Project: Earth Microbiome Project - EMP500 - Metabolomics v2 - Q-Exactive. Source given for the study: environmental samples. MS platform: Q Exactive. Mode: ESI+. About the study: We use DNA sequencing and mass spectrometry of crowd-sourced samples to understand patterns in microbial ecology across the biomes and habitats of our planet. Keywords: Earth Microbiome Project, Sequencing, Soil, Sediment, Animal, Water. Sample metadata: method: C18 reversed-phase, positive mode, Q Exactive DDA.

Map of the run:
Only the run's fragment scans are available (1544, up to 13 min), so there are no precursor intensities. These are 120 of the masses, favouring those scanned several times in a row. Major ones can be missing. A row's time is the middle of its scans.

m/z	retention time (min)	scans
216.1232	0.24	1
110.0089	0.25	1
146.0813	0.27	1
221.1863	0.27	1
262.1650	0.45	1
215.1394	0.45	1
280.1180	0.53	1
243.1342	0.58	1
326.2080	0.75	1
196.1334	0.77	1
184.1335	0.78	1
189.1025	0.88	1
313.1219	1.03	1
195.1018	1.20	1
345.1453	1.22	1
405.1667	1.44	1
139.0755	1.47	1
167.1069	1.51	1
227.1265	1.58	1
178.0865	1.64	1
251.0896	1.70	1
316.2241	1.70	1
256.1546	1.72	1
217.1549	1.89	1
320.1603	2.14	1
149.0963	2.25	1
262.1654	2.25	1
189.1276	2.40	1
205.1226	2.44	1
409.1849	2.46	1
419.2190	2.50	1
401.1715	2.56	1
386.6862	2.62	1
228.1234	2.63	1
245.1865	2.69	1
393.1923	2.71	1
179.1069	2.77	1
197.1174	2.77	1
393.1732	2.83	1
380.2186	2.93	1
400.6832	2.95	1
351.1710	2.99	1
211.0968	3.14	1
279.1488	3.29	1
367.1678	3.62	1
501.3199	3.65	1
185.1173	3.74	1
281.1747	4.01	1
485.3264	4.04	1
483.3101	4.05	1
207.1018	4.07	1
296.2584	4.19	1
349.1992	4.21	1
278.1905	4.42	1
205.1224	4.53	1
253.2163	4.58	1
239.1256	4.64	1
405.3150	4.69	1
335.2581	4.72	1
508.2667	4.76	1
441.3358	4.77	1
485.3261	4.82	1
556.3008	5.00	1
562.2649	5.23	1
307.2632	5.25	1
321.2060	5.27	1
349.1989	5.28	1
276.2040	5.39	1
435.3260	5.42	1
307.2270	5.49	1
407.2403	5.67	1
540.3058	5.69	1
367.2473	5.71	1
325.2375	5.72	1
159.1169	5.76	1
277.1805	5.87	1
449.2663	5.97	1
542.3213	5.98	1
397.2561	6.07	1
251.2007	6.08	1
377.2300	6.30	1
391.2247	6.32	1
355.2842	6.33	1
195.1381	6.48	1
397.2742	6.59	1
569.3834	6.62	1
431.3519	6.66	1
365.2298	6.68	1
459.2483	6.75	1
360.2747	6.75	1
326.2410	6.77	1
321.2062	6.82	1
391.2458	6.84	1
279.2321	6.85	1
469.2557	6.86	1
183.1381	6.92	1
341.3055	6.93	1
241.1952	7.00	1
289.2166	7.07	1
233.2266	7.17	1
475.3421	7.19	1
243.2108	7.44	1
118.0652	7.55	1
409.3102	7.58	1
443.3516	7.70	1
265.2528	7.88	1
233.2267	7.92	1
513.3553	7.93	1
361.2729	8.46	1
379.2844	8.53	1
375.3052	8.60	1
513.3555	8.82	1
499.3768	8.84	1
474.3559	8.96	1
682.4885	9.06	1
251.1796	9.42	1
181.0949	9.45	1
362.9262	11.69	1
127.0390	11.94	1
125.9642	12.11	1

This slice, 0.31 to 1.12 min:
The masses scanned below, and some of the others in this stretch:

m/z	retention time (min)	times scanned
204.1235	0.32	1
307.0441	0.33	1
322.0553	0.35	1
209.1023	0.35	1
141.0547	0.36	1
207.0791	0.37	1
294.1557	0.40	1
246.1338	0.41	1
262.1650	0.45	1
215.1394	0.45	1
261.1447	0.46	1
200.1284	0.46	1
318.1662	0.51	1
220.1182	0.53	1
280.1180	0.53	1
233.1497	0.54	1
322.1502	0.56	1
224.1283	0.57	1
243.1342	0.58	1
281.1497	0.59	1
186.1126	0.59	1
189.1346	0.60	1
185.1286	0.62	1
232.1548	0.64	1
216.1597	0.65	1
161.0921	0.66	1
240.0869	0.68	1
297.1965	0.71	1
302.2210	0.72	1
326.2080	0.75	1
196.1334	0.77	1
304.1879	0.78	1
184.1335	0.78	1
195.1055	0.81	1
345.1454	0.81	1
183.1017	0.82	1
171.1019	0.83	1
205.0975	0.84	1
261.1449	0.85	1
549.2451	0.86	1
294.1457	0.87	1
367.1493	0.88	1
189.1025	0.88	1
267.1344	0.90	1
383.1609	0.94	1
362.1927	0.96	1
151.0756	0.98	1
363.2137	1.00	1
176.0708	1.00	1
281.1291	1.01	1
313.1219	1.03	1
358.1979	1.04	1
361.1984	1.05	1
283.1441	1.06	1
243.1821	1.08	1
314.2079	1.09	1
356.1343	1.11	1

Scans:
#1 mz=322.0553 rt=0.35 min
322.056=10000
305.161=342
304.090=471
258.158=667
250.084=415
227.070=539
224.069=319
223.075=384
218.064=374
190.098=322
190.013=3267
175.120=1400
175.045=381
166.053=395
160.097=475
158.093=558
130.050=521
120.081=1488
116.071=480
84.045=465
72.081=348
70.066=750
Precursor loses C5H8O4 to 190.013. Fragments with one fitting formula: 158.093 C6H12N3O2+, 130.050 C5H8NO3+, 120.081 C8H10N+, 116.071 C5H10NO2+, 84.045 C4H6NO+, 72.081 C4H10N+, 70.066 C4H8N+. Possible markers: 120.081 (phenylalanine immonium), 70.066 (proline immonium). No formula scored well. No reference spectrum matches.

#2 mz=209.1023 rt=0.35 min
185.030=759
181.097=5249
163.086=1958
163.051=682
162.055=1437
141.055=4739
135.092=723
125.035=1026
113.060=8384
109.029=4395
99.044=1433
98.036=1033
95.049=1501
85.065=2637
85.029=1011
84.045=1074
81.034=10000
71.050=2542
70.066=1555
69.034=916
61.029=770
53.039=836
Fragments with one fitting formula: 135.092 C8H11N2+, 125.035 C5H5N2O2+, 85.065 C5H9O+, 84.045 C4H6NO+, 71.050 C4H7O+, 70.066 C4H8N+, 61.029 C2H5O2+. Possible markers: 70.066 (proline immonium). No formula scored well. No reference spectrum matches.

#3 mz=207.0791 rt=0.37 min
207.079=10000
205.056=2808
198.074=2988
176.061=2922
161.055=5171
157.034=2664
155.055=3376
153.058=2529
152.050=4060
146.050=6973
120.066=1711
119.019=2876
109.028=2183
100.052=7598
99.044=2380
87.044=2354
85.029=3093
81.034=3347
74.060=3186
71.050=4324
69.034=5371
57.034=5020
Fragments with one fitting formula: 152.050 C11H6N+, 120.066 C4H10NO3+, 99.044 C5H7O2+, 87.044 C4H7O2+, 85.029 C4H5O2+, 81.034 C5H5O+, 74.060 C3H8NO+, 71.050 C4H7O+, 69.034 C4H5O+, 57.034 C3H5O+. No formula scored well. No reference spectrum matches.

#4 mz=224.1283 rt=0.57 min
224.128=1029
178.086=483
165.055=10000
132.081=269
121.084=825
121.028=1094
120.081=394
Likely formula C12H18NO3 ([M]+, ion C12H18NO3+). (p = 0.77). Class: Benzene and substituted derivatives.
Annotated peaks:
  121.028 C7H5O2+
  165.055 C9H9O3+ loss of C3H9N
  178.086 C10H12NO2+ loss of C2H6O
  224.128 precursor
Structure candidates for C12H18NO3 [M]+, most likely first:
  31% 4-Hydroxybenzoylcholine, C[N+](C)(C)CCOC(=O)c1ccc(O)cc1
  69% not listed

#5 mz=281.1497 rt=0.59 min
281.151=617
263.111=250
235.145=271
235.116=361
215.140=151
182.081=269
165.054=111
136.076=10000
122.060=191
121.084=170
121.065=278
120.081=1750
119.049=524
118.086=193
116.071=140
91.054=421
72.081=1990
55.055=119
Tentatively Val-Tyr, CC(C)C(N)C(=O)NC(Cc1ccc(O)cc1)C(=O)O or a related isomer (C14H20N2O4, [M+H]+). (p = 0.68). Class: Carboxylic acids and derivatives.
Annotated peaks:
  72.081 C4H10N+
  91.054 C7H7+
  119.049 C8H7O+
  120.081 C8H10N+
  136.076 C8H10NO+
  281.151 precursor
Structure candidates for C14H20N2O4 [M+H]+, most likely first:
  22% Val-Tyr, CC(C)C(N)C(=O)NC(Cc1ccc(O)cc1)C(=O)O
  5% Tyrosyl-Valine, CC(C)C(NC(=O)C(N)Cc1ccc(O)cc1)C(=O)O
  73% not listed

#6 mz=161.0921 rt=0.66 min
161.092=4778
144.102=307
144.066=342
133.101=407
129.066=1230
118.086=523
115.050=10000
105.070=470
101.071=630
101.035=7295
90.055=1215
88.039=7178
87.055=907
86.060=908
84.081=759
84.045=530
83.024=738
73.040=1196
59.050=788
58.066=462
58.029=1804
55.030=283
[M+H]+ of C6H12N2O3, probably 4-ethoxy-5-methoxyimidazolidin-2-one, CCOC1NC(=O)NC1OC. (p = 0.74).
Annotated peaks:
  58.029 C2H4NO+
  58.066 C3H8N+
  59.050 C3H7O+
  73.040 C2H5N2O+ loss of C4H8O2
  83.024 C3H3N2O+
  84.045 C4H6NO+ loss of C2H7NO2
  84.081 C5H10N+ loss of CH3NO3
  86.060 C4H8NO+ loss of C2H5NO2
  87.055 C3H7N2O+ loss of C3H6O2
  88.039 C3H6NO2+ loss of C3H7NO
  90.055 C3H8NO2+ loss of C3H5NO
  101.035 C3H5N2O2+ loss of C3H8O
  101.071 C4H9N2O+ loss of C2H4O2
  115.050 C4H7N2O2+ loss of C2H6O
  118.086 C5H12NO2+ loss of HNCO
  129.066 C5H9N2O2+ loss of CH4O
  161.092 precursor
Structure candidates for C6H12N2O3 [M+H]+, most likely first:
  74% 4-ethoxy-5-methoxyimidazolidin-2-one, CCOC1NC(=O)NC1OC
  4% ethyl 2-(methoxycarbonylamino)ethanimidate, CCOC(=N)CNC(=O)OC
  22% not listed

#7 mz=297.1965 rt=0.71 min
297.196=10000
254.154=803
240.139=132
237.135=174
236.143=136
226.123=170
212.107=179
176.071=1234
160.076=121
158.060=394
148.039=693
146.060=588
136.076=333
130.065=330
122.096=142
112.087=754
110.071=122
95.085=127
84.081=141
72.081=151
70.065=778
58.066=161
Fragments with one fitting formula: 136.076 C8H10NO+, 130.065 C9H8N+, 122.096 C8H12N+, 95.085 C7H11+, 84.081 C5H10N+, 72.081 C4H10N+, 70.065 C4H8N+, 58.066 C3H8N+. Possible markers: 136.076 (tyrosine immonium), 130.065 (indole methylene), 70.065 (proline immonium). No formula scored well. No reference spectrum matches.

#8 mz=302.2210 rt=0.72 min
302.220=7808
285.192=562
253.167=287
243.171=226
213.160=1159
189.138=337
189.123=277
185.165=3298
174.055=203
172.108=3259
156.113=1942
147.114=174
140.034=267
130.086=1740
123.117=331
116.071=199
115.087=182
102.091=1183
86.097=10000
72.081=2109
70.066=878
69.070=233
Fragments with one fitting formula: 156.113 C7H14N3O+, 102.091 C5H12NO+, 86.097 C5H12N+, 72.081 C4H10N+, 70.066 C4H8N+. Possible markers: 86.097 (leucine or isoleucine immonium). No formula scored well. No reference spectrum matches.

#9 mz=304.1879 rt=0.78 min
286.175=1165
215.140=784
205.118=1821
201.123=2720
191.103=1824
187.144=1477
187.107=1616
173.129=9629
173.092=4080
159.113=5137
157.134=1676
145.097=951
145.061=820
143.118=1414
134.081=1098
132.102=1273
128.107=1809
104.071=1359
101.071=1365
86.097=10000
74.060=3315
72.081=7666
Fragments with one fitting formula: 173.129 C8H17N2O2+, 173.092 C7H13N2O3+, 159.113 C7H15N2O2+, 157.134 C8H17N2O+, 145.097 C6H13N2O2+, 145.061 C5H9N2O3+, 143.118 C7H15N2O+, 134.081 C5H12NO3+, 132.102 C6H14NO2+, 128.107 C7H14NO+, 104.071 C4H10NO2+, 101.071 C4H9N2O+, 86.097 C5H12N+, 74.060 C3H8NO+, 72.081 C4H10N+. Possible markers: 86.097 (leucine or isoleucine immonium). Formula candidates: C13H26N3O5+, score 0.50. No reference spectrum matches.

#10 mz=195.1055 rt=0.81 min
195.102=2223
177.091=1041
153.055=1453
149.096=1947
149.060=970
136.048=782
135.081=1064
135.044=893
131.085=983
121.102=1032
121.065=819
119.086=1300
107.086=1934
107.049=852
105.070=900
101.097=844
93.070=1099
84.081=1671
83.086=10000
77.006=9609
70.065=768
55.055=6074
Fragments with one fitting formula: 101.097 C6H13O+. No formula scored well. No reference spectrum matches.

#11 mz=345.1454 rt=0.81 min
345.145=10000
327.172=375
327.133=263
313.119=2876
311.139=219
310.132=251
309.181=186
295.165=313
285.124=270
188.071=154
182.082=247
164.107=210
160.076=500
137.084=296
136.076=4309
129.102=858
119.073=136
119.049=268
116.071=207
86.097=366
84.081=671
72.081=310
Best ion formula, uncertain: C18H21N2O5+. (p = 0.77).
Annotated peaks:
  72.081 C4H10N+
  84.081 C5H10N+
  86.097 C5H12N+
  116.071 C5H10NO2+
  119.049 C8H7O+
  129.102 C6H13N2O+
  136.076 C8H10NO+
  160.076 C10H10NO+
  164.107 C10H14NO+
  182.082 C9H12NO3+
  285.124 C16H17N2O3+ loss of C2H4O2
  313.119 C17H17N2O4+ loss of CH4O
  345.145 precursor

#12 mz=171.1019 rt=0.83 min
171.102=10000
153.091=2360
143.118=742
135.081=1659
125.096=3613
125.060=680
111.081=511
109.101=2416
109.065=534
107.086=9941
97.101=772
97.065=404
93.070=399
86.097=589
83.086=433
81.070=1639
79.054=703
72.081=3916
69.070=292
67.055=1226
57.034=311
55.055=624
Likely formula C9H14O3 ([M+H]+, ion C9H15O3+). (p = 0.76).
Annotated peaks:
  55.055 C4H7+
  67.055 C5H7+
  79.054 C6H7+ loss of C3H8O3
  81.070 C6H9+ loss of C3H6O3
  83.086 C6H11+ loss of C3H4O3
  93.070 C7H9+ loss of C2H6O3
  97.065 C6H9O+ loss of C3H6O2
  97.101 C7H13+ loss of C2H2O3
  107.086 C8H11+ loss of CH2O2 + H2O
  109.065 C7H9O+ loss of C2H6O2
  109.101 C8H13+ loss of CH2O3
  111.081 C7H11O+ loss of C2H4O2
  125.060 C7H9O2+ loss of C2H6O
  125.096 C8H13O+ loss of CH2O2
  135.081 C9H11O+ loss of 2 H2O
  153.091 C9H13O2+ loss of H2O
  171.102 precursor

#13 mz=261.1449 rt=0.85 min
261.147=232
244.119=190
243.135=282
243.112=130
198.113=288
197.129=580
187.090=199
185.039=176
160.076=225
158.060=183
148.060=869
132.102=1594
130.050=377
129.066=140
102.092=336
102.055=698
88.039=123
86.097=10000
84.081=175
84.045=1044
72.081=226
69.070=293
Likely Leu-Glu, CC(C)CC(N)C(=O)NC(CCC(=O)O)C(=O)O or a close isomer (C11H20N2O5, [M+H]+). (p = 0.85). Class: Carboxylic acids and derivatives.
Annotated peaks:
  84.045 C4H6NO+
  86.097 C5H12N+
  102.055 C4H8NO2+
  132.102 C6H14NO2+
  148.060 C5H10NO4+
  197.129 C10H17N2O2+ loss of CH2O2 + H2O
  261.147 precursor

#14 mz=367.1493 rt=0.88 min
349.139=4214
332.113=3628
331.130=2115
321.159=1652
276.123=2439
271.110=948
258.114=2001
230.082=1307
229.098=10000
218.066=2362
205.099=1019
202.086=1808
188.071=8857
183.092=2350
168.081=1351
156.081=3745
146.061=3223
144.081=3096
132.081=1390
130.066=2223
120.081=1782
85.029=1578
Tentatively 1-beta-D-Glucopyranosyl-L-tryptophan, NC(Cc1cn(C2OC(CO)C(O)C(O)C2O)c2ccccc12)C(=O)O (C17H22N2O7, [M+H]+). (p = 0.67). Class: Nucleoside and nucleotide analogues.
Annotated peaks:
  85.029 C4H5O2+
  120.081 C8H10N+
  130.066 C9H8N+
  132.081 C9H10N+
  144.081 C10H10N+
  146.061 C9H8NO+
  156.081 C11H10N+
  168.081 C12H10N+
  183.092 C12H11N2+
  188.071 C11H10NO2+
  202.086 C12H12NO2+
  218.066 C8H12NO6+
  229.098 C13H13N2O2+
  230.082 C13H12NO3+
  276.123 C15H18NO4+ loss of C2H5NO3
  331.130 C17H19N2O5+ loss of 2 H2O
  332.113 C17H18NO6+ loss of H2O + NH3
  349.139 C17H21N2O6+ loss of H2O
Structure candidates for C17H22N2O7 [M+H]+, most likely first:
  67% 1-beta-D-Glucopyranosyl-L-tryptophan, NC(Cc1cn(C2OC(CO)C(O)C(O)C2O)c2ccccc12)C(=O)O
  9% Tryptophan 2-C-mannoside, NC(Cc1c(C2OC(CO)C(O)C(O)C2O)[nH]c2ccccc12)C(=O)O
  24% not listed

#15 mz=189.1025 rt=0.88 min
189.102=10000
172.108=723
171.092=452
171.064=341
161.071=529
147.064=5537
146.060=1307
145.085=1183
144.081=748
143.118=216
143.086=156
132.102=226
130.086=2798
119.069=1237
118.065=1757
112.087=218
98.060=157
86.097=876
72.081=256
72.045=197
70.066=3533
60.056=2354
Best ion formula, uncertain: C11H13N2O+.

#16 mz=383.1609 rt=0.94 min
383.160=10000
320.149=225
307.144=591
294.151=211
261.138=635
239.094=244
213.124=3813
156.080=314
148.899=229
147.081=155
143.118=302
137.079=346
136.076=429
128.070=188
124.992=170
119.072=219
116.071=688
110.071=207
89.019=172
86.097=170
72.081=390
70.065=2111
Fragments with one fitting formula: 143.118 C7H15N2O+, 136.076 C8H10NO+, 116.071 C5H10NO2+, 110.071 C5H8N3+, 72.081 C4H10N+, 70.065 C4H8N+. Possible markers: 70.065 (proline immonium). No formula scored well. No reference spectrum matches.

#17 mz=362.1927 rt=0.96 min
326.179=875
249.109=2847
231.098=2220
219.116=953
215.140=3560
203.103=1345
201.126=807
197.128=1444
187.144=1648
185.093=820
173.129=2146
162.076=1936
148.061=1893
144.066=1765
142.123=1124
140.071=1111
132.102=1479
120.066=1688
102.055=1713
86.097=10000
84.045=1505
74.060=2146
Tentatively Thr-Ile-Glu, CCC(C)C(NC(=O)C(N)C(C)O)C(=O)NC(CCC(=O)O)C(=O)O or a related isomer (C15H27N3O7, [M+H]+). (p = 0.51).
Annotated peaks:
  74.060 C3H8NO+
  84.045 C4H6NO+
  86.097 C5H12N+
  102.055 C4H8NO2+
  120.066 C4H10NO3+
  132.102 C6H14NO2+
  140.071 C7H10NO2+
  142.123 C8H16NO+
  144.066 C6H10NO3+
  148.061 C5H10NO4+
  162.076 C6H12NO4+
  173.129 C8H17N2O2+
  185.093 C8H13N2O3+
  187.144 C9H19N2O2+
  197.128 C10H17N2O2+
  203.103 C8H15N2O4+
  215.140 C10H19N2O3+
  231.098 C9H15N2O5+
  249.109 C9H17N2O6+

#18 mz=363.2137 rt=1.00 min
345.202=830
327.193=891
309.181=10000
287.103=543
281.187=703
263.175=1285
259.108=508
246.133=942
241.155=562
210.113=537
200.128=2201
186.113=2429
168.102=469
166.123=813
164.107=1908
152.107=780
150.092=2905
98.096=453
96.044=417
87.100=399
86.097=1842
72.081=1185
Likely formula C16H30N2O7 ([M+H]+, ion C16H31N2O7+). (p = 0.74).
Annotated peaks:
  72.081 C4H10N+
  86.097 C5H12N+
  96.044 C5H6NO+
  98.096 C6H12N+
  150.092 C9H12NO+
  152.107 C9H14NO+
  164.107 C10H14NO+
  166.123 C10H16NO+
  168.102 C9H14NO2+
  186.113 C9H16NO3+
  200.128 C10H18NO3+
  241.155 C12H21N2O3+
  246.133 C11H20NO5+
  263.175 C15H23N2O2+
  281.187 C15H25N2O3+
  309.181 C16H25N2O4+ loss of 3 H2O
  345.202 C16H29N2O6+ loss of H2O

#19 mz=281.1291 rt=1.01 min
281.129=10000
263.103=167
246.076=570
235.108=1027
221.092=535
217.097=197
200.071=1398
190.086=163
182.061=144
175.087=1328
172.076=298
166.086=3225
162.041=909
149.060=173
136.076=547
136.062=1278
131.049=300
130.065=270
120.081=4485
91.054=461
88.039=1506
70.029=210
Fragments with one fitting formula: 136.076 C8H10NO+, 136.062 C5H6N5+, 130.065 C9H8N+, 120.081 C8H10N+, 91.054 C7H7+, 88.039 C3H6NO2+. Possible markers: 136.062 (protonated adenine), 120.081 (phenylalanine immonium). Formula candidates: C17H17N2O2+, score 0.12. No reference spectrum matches.

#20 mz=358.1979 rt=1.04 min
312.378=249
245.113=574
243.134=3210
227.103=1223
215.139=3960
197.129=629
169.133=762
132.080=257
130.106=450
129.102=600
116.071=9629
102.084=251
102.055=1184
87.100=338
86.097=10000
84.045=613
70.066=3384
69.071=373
Tentatively Ile-Glu-Pro, CCC(C)C(N)C(=O)NC(CCC(=O)O)C(=O)N1CCCC1C(=O)O or a related isomer (C16H27N3O6, [M+H]+). (p = 0.52). Class: Carboxylic acids and derivatives.
Annotated peaks:
  70.066 C4H8N+
  84.045 C4H6NO+
  86.097 C5H12N+
  102.055 C4H8NO2+
  116.071 C5H10NO2+
  129.102 C6H13N2O+
  169.133 C9H17N2O+
  197.129 C10H17N2O2+
  215.139 C10H19N2O3+
  227.103 C10H15N2O4+
  243.134 C11H19N2O4+
  245.113 C10H17N2O5+
Structure candidates for C16H27N3O6 [M+H]+, most likely first:
  26% Ile-Glu-Pro, CCC(C)C(N)C(=O)NC(CCC(=O)O)C(=O)N1CCCC1C(=O)O
  8% Leu-Glu-Pro, CC(C)CC(N)C(=O)NC(CCC(=O)O)C(=O)N1CCCC1C(=O)O
  66% not listed

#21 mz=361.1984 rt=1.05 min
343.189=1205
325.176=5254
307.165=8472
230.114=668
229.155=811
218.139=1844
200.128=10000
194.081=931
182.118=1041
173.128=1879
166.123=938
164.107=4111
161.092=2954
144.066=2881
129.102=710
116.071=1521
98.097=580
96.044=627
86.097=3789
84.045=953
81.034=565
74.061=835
Likely formula C16H28N2O7 ([M+H]+, ion C16H29N2O7+). (p = 0.76). Class: Carboxylic acids and derivatives.
Annotated peaks:
  74.061 C3H8NO+
  81.034 C5H5O+
  84.045 C4H6NO+
  86.097 C5H12N+
  96.044 C5H6NO+
  98.097 C6H12N+
  116.071 C5H10NO2+
  129.102 C6H13N2O+
  144.066 C6H10NO3+
  161.092 C6H13N2O3+
  164.107 C10H14NO+
  166.123 C10H16NO+
  173.128 C8H17N2O2+
  182.118 C10H16NO2+
  194.081 C10H12NO3+
  200.128 C10H18NO3+
  218.139 C10H20NO4+
  229.155 C11H21N2O3+
  307.165 C16H23N2O4+ loss of 3 H2O
  325.176 C16H25N2O5+ loss of 2 H2O

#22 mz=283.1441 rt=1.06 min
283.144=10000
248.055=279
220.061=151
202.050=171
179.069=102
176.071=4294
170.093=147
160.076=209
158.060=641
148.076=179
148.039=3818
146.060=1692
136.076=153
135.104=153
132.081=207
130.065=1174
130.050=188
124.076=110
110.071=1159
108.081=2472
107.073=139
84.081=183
Likely formula C17H18N2O2 ([M+H]+, ion C17H19N2O2+). (p = 0.78).
Annotated peaks:
  84.081 C5H10N+
  108.081 C7H10N+
  130.065 C9H8N+
  132.081 C9H10N+
  146.060 C9H8NO+
  148.039 C8H6NO2+
  148.076 C9H10NO+
  158.060 C10H8NO+
  160.076 C10H10NO+
  176.071 C10H10NO2+
  283.144 precursor

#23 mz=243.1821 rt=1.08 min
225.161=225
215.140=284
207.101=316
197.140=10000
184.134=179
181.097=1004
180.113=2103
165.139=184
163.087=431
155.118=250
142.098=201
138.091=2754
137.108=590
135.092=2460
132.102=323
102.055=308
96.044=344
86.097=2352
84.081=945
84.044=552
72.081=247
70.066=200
Precursor loses C2H6O to 197.140. Fragments with one fitting formula: 138.091 C8H12NO+, 137.108 C8H13N2+, 135.092 C8H11N2+, 86.097 C5H12N+, 84.081 C5H10N+, 84.044 C4H6NO+. Possible markers: 86.097 (leucine or isoleucine immonium). Formula candidates: C11H23N4O2+, score 0.29. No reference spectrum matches.

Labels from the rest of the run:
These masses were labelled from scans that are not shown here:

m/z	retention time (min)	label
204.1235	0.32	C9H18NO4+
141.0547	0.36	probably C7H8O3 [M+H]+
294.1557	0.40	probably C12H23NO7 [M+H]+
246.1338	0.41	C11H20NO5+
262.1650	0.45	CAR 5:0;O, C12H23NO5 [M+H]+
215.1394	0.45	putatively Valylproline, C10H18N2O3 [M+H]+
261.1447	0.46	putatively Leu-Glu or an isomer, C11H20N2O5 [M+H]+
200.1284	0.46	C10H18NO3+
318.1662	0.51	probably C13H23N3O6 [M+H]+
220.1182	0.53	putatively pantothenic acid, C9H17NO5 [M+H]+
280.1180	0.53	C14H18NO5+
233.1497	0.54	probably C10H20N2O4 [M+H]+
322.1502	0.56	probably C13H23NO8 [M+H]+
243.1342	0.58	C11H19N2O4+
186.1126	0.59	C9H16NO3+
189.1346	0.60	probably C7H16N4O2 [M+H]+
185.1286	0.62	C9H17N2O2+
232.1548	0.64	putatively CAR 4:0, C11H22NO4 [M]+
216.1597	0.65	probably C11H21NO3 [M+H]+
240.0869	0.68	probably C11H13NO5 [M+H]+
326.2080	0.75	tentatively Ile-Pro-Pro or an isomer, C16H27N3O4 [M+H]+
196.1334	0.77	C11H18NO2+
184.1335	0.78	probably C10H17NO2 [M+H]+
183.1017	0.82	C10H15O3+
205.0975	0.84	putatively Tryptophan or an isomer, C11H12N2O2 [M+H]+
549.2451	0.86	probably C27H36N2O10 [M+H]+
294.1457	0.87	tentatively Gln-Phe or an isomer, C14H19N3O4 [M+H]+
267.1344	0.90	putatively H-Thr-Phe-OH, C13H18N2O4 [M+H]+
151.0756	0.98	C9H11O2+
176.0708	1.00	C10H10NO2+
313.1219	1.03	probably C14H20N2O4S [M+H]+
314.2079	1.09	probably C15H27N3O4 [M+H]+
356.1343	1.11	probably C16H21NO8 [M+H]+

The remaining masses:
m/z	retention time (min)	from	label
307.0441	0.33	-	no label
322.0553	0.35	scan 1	no label
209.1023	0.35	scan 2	no label
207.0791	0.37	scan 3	no label
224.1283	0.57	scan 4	probably C12H18NO3 [M]+
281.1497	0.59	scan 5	tentatively Val-Tyr or an isomer, C14H20N2O4 [M+H]+
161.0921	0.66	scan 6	likely 4-ethoxy-5-methoxyimidazolidin-2-one, C6H12N2O3 [M+H]+
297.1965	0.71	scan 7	no label
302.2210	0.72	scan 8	no label
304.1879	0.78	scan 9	no label
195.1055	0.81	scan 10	no label
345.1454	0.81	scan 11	tentatively C18H21N2O5+
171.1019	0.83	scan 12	probably C9H14O3 [M+H]+
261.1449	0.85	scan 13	likely Leu-Glu or an isomer, C11H20N2O5 [M+H]+
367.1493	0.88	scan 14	tentatively 1-beta-D-Glucopyranosyl-L-tryptophan, C17H22N2O7 [M+H]+
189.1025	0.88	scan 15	tentatively C11H13N2O+
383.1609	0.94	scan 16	no label
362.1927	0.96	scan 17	tentatively Thr-Ile-Glu or an isomer, C15H27N3O7 [M+H]+
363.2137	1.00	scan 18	probably C16H30N2O7 [M+H]+
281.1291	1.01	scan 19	no label
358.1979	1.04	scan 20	tentatively Ile-Glu-Pro or an isomer, C16H27N3O6 [M+H]+
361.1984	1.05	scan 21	probably C16H28N2O7 [M+H]+
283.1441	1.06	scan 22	probably C17H18N2O2 [M+H]+
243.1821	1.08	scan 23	no label